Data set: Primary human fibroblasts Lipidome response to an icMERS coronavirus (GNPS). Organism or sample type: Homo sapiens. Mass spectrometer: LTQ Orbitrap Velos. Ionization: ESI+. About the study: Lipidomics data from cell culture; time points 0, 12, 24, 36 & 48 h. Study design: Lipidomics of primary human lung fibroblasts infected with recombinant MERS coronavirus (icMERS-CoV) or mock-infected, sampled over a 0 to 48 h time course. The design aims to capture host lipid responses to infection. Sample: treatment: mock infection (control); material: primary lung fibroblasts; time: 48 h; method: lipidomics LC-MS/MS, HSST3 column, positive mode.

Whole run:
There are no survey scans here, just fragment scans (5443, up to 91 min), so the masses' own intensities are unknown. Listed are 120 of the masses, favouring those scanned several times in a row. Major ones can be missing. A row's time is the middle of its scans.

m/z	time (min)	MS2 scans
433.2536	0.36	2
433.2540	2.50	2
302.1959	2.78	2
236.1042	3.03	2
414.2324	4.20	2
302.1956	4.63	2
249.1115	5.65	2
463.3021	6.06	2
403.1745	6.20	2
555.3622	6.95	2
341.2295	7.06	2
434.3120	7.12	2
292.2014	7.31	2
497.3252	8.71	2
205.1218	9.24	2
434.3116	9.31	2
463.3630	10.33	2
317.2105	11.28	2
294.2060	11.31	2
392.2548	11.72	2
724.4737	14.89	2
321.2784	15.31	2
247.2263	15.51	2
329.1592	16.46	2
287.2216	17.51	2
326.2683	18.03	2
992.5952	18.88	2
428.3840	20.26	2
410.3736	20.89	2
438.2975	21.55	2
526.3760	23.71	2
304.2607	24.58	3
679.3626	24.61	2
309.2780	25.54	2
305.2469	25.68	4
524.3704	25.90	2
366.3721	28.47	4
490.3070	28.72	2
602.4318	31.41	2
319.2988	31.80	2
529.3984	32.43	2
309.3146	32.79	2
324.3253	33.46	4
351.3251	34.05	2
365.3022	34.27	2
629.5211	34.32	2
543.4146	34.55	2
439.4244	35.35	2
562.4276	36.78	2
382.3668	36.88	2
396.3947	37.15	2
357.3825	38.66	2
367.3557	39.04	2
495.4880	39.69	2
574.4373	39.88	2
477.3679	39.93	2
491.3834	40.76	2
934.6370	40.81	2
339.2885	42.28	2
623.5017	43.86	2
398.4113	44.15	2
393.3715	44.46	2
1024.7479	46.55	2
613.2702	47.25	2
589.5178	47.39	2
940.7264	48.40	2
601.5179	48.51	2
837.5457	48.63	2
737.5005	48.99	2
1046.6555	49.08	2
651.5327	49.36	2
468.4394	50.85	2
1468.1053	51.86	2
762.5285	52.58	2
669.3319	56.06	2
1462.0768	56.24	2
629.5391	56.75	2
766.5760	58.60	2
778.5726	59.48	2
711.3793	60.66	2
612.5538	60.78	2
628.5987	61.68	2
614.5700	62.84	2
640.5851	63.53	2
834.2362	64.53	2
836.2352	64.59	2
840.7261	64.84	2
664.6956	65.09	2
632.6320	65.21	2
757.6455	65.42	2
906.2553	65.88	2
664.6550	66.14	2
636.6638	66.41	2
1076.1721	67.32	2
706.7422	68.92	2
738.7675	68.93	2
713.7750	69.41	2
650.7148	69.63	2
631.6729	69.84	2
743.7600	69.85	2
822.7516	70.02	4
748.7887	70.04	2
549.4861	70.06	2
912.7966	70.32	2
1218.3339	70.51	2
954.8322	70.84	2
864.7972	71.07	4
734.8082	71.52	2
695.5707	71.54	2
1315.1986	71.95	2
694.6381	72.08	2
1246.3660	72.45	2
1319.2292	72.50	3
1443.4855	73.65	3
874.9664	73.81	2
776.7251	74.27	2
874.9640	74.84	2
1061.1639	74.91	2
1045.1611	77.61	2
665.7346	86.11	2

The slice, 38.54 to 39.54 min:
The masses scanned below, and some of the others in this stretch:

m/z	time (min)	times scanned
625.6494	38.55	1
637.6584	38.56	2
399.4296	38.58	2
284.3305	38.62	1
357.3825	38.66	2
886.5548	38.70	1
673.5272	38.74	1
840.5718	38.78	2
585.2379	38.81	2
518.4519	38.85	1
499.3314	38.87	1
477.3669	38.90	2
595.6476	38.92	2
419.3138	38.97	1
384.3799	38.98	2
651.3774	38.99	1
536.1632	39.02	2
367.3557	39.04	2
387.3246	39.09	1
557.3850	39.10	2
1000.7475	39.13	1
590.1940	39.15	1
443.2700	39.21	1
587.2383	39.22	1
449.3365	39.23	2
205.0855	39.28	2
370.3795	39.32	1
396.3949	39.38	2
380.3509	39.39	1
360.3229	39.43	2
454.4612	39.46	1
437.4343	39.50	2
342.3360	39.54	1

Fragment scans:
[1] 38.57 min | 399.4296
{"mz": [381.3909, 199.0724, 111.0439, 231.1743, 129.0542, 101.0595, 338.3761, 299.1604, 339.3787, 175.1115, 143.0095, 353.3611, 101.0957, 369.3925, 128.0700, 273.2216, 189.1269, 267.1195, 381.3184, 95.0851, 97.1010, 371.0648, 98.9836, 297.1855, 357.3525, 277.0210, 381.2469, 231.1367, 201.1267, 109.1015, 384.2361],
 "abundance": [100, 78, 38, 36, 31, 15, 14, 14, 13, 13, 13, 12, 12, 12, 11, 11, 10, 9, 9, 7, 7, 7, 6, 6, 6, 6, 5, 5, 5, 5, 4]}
Fragments with one fitting formula: 97.1010 C7H13+, 95.0851 C7H11+. No confident formula. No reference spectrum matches.

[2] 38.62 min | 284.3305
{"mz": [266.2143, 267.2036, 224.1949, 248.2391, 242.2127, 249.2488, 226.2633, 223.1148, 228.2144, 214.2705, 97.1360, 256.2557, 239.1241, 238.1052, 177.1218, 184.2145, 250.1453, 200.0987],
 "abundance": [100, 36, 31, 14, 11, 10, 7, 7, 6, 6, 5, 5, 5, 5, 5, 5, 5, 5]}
Ion formula probably C19H42N+. Some main peaks are unassigned, so the spectrum may be mixed.

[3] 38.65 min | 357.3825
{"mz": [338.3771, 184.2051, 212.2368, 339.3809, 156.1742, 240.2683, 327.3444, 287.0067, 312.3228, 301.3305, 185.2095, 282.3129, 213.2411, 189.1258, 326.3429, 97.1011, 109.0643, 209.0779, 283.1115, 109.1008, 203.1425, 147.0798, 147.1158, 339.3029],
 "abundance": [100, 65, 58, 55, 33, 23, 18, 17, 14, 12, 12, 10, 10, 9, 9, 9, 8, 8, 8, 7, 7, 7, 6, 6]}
Fragments with one fitting formula: 156.1742 C10H22N+, 147.1158 C11H15+, 109.1008 C8H13+, 97.1011 C7H13+. No confident formula. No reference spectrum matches.

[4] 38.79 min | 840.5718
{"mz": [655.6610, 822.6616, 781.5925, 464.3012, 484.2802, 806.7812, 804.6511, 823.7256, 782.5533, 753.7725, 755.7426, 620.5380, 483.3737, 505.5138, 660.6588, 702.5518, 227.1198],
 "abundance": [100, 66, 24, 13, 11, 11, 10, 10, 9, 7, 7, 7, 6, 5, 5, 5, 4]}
Ion formula probably C46H83NO10P+. Some main peaks are unassigned, so the spectrum may be mixed.

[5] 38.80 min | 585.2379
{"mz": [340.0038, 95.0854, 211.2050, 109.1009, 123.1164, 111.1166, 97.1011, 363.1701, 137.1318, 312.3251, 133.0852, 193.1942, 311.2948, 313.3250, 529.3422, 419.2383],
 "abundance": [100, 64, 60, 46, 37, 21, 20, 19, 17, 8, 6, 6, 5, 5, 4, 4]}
Fragments with one fitting formula: 137.1318 C10H17+, 123.1164 C9H15+, 111.1166 C8H15+, 109.1009 C8H13+, 97.1011 C7H13+, 95.0854 C7H11+. No confident formula. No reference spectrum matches.

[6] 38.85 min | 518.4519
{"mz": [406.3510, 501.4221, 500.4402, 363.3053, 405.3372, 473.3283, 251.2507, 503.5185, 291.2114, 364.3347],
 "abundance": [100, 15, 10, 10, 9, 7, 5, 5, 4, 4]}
Mass differences fit H2O to 500.4402. Tentative formulas, best first: C28H60N3O5+ 0.19. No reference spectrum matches.

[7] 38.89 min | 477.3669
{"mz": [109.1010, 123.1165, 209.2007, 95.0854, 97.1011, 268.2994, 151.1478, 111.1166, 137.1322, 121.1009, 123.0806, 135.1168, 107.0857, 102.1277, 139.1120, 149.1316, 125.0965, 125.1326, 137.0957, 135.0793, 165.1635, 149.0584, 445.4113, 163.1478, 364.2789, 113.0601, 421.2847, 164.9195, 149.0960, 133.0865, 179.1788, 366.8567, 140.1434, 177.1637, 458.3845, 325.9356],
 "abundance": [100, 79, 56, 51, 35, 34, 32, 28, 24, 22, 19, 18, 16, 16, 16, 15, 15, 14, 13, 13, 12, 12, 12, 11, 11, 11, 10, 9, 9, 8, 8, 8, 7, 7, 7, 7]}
Tentative formulas, best first: C28H49N2O4+ 0.68. Assuming C28H49N2O4+: assigned product ions: 268.2994 C18H38N+, 209.2007 C13H25N2+, 179.1788 C13H23+, 177.1637 C13H21+, 165.1635 C12H21+, 163.1478 C12H19+, 151.1478 C11H19+, 149.1316 C11H17+, 149.0960 C10H13O+, 140.1434 C9H18N+, 139.1120 C9H15O+, 137.1322 C10H17+, 137.0957 C9H13O+, 135.1168 C10H15+, 135.0793 C9H11O+, 125.1326 C9H17+, 125.0965 C8H13O+, 123.1165 C9H15+, 123.0806 C8H11O+, 121.1009 C9H13+, 113.0601 C6H9O2+, 111.1166 C8H15+, 109.1010 C8H13+, 107.0857 C8H11+, 102.1277 C6H16N+, 97.1011 C7H13+, 95.0854 C7H11+. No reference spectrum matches.

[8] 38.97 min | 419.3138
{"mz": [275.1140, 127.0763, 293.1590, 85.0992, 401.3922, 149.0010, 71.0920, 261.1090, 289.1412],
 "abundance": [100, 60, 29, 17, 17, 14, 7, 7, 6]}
Ion formula probably C26H43O4+. A better scan would help confirm this. Some main peaks are unassigned, so the spectrum may be mixed.

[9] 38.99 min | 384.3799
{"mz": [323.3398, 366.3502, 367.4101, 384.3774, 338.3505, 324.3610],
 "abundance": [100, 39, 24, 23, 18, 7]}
Composition C24H50NO2+; not identified further. A better scan would help confirm this. Some main peaks are unassigned, so the spectrum may be mixed.

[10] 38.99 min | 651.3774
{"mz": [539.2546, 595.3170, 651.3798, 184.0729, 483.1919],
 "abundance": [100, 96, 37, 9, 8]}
Mass differences fit C4H8 to 595.3170. Tentative formulas, best first: C28H59O16+ 0.23. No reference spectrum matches.

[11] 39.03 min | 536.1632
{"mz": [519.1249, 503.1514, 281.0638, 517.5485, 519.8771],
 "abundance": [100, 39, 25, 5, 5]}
Likely siloxane background ion. A better scan would help confirm this.

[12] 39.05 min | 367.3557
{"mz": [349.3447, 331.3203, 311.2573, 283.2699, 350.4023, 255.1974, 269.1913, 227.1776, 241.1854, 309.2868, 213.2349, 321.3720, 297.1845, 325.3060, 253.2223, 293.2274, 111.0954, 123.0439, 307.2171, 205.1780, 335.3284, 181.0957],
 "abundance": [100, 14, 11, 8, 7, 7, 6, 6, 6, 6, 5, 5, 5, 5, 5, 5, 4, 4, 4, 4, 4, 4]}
Probably FA 24:1, C24H46O2, as [M+H]+.
Fragment ions: 335.3284 C23H43O+ (CH4O lost) | 349.3447 C24H45O+ (H2O lost)

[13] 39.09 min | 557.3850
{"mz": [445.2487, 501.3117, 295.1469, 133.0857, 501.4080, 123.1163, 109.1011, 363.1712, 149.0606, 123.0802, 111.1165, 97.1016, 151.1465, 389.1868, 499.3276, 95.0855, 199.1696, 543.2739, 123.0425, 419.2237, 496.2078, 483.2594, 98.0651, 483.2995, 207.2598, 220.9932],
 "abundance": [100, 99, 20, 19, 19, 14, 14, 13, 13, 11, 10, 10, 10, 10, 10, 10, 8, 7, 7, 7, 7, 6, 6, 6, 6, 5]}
Fragments with one fitting formula: 123.1163 C9H15+, 111.1165 C8H15+, 109.1011 C8H13+, 97.1016 C7H13+, 95.0855 C7H11+. No confident formula. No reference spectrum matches.

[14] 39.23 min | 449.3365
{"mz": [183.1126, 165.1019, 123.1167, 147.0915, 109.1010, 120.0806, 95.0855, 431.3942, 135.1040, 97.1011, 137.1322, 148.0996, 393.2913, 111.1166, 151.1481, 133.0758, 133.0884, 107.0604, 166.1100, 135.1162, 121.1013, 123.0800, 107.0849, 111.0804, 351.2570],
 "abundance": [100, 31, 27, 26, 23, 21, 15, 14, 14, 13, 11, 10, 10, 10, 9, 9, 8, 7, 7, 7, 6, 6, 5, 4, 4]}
Fragments with one fitting formula: 151.1481 C11H19+, 147.0915 C9H11N2+, 137.1322 C10H17+, 135.1162 C10H15+, 133.0758 C8H9N2+, 123.1167 C9H15+, 121.1013 C9H13+, 120.0806 C8H10N+, 111.1166 C8H15+, 109.1010 C8H13+, 107.0604 C6H7N2+, 97.1011 C7H13+, 95.0855 C7H11+. Tentative formulas, best first: C26H45N2O4+ 0.47. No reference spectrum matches.

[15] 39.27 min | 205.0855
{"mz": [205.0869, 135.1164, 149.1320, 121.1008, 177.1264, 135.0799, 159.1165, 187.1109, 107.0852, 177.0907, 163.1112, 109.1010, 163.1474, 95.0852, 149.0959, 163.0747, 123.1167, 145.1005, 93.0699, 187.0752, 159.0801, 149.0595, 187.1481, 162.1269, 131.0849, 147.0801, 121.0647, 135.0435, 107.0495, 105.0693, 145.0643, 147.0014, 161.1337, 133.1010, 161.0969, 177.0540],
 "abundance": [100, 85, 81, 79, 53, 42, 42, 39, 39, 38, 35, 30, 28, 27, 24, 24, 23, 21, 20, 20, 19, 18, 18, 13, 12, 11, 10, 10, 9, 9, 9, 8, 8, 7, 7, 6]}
Composition C12H13O3+; not identified further.

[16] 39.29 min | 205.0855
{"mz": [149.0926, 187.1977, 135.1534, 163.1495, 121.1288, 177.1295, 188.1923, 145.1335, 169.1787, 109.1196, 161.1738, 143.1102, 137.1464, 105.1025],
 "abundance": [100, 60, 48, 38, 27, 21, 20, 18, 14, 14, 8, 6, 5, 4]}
Composition C12H13O3+; not identified further. A better scan would help confirm this. Some main peaks are unassigned, so the spectrum may be mixed.

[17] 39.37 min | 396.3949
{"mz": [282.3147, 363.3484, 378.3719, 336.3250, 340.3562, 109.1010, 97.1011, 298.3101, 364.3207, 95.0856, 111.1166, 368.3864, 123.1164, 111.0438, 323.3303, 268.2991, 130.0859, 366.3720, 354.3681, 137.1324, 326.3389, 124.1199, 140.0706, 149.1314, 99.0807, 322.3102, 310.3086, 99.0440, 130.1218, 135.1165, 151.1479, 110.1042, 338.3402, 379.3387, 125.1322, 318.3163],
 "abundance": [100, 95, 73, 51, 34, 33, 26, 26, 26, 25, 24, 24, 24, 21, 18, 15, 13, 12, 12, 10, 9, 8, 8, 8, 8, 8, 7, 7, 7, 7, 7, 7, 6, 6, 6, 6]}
Fragments with one fitting formula: 151.1479 C11H19+, 149.1314 C11H17+, 137.1324 C10H17+, 135.1165 C10H15+, 125.1322 C9H17+, 123.1164 C9H15+, 111.1166 C8H15+, 109.1010 C8H13+, 99.0807 C6H11O+, 97.1011 C7H13+, 95.0856 C7H11+. No confident formula. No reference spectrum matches.

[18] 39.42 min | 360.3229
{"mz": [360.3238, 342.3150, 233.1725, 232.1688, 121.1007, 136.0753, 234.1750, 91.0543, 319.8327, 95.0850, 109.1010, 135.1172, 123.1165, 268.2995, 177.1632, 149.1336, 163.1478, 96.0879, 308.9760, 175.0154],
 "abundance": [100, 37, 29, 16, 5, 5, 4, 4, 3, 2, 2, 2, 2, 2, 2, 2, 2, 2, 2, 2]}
Ion formula probably C24H42NO+. A better scan would help confirm this.
Fragment ions: 91.0543 C7H7+ | 95.0850 C7H11+ | 109.1010 C8H13+ | 121.1007 C9H13+ | 123.1165 C9H15+ | 135.1172 C10H15+ | 136.0753 C8H10NO+ | 163.1478 C12H19+ (C12H23NO lost) | 177.1632 C13H21+ (C11H21NO lost) | 232.1688 C15H22NO+ (C9H20 lost) | 268.2995 C18H38N+ (C6H4O lost) | 342.3150 C24H40N+ (H2O lost) | 360.3238 C24H42NO+ precursor

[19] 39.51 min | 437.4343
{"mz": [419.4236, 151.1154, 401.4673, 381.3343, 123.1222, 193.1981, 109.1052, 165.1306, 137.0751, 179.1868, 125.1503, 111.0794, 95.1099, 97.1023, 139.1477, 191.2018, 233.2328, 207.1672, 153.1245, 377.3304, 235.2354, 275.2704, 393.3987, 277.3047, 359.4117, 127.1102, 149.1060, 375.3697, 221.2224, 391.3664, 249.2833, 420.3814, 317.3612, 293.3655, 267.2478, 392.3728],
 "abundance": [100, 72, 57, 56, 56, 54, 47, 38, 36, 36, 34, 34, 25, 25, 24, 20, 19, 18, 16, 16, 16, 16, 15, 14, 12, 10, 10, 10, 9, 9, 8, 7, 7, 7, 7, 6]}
Ion formula probably C29H57O2+. Some main peaks are unassigned, so the spectrum may be mixed.

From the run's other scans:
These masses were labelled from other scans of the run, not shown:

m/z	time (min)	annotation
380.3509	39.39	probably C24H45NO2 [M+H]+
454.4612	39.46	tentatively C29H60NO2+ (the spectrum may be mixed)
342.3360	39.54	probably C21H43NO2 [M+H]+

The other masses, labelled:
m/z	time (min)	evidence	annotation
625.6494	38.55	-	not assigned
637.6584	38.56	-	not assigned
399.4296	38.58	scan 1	not assigned
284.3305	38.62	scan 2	tentatively C19H42N+ (the spectrum may be mixed)
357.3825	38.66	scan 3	not assigned
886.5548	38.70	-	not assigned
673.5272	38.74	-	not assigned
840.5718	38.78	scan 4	tentatively C46H83NO10P+ (the spectrum may be mixed)
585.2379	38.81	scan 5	not assigned
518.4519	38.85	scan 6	not assigned
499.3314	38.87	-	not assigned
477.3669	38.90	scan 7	not assigned
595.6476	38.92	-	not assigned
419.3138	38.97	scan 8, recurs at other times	tentatively C26H43O4+ (the spectrum may be mixed) (perhaps background, or a peak's tail)
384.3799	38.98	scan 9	probably C24H50NO2+ (the spectrum may be mixed)
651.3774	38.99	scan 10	not assigned
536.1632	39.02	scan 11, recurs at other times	probably a siloxane background ion (perhaps background, or a peak's tail)
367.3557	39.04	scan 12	likely FA 24:1, C24H46O2 [M+H]+
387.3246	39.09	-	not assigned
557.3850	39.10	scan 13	not assigned
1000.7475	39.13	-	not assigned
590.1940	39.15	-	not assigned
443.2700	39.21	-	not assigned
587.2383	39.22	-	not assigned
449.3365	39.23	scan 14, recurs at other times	not assigned (perhaps background, or a peak's tail)
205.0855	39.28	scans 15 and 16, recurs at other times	probably C12H13O3+ (perhaps background, or a peak's tail)
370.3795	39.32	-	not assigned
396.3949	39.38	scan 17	not assigned
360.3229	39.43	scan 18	tentatively C24H42NO+
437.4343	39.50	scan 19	tentatively C29H57O2+ (the spectrum may be mixed)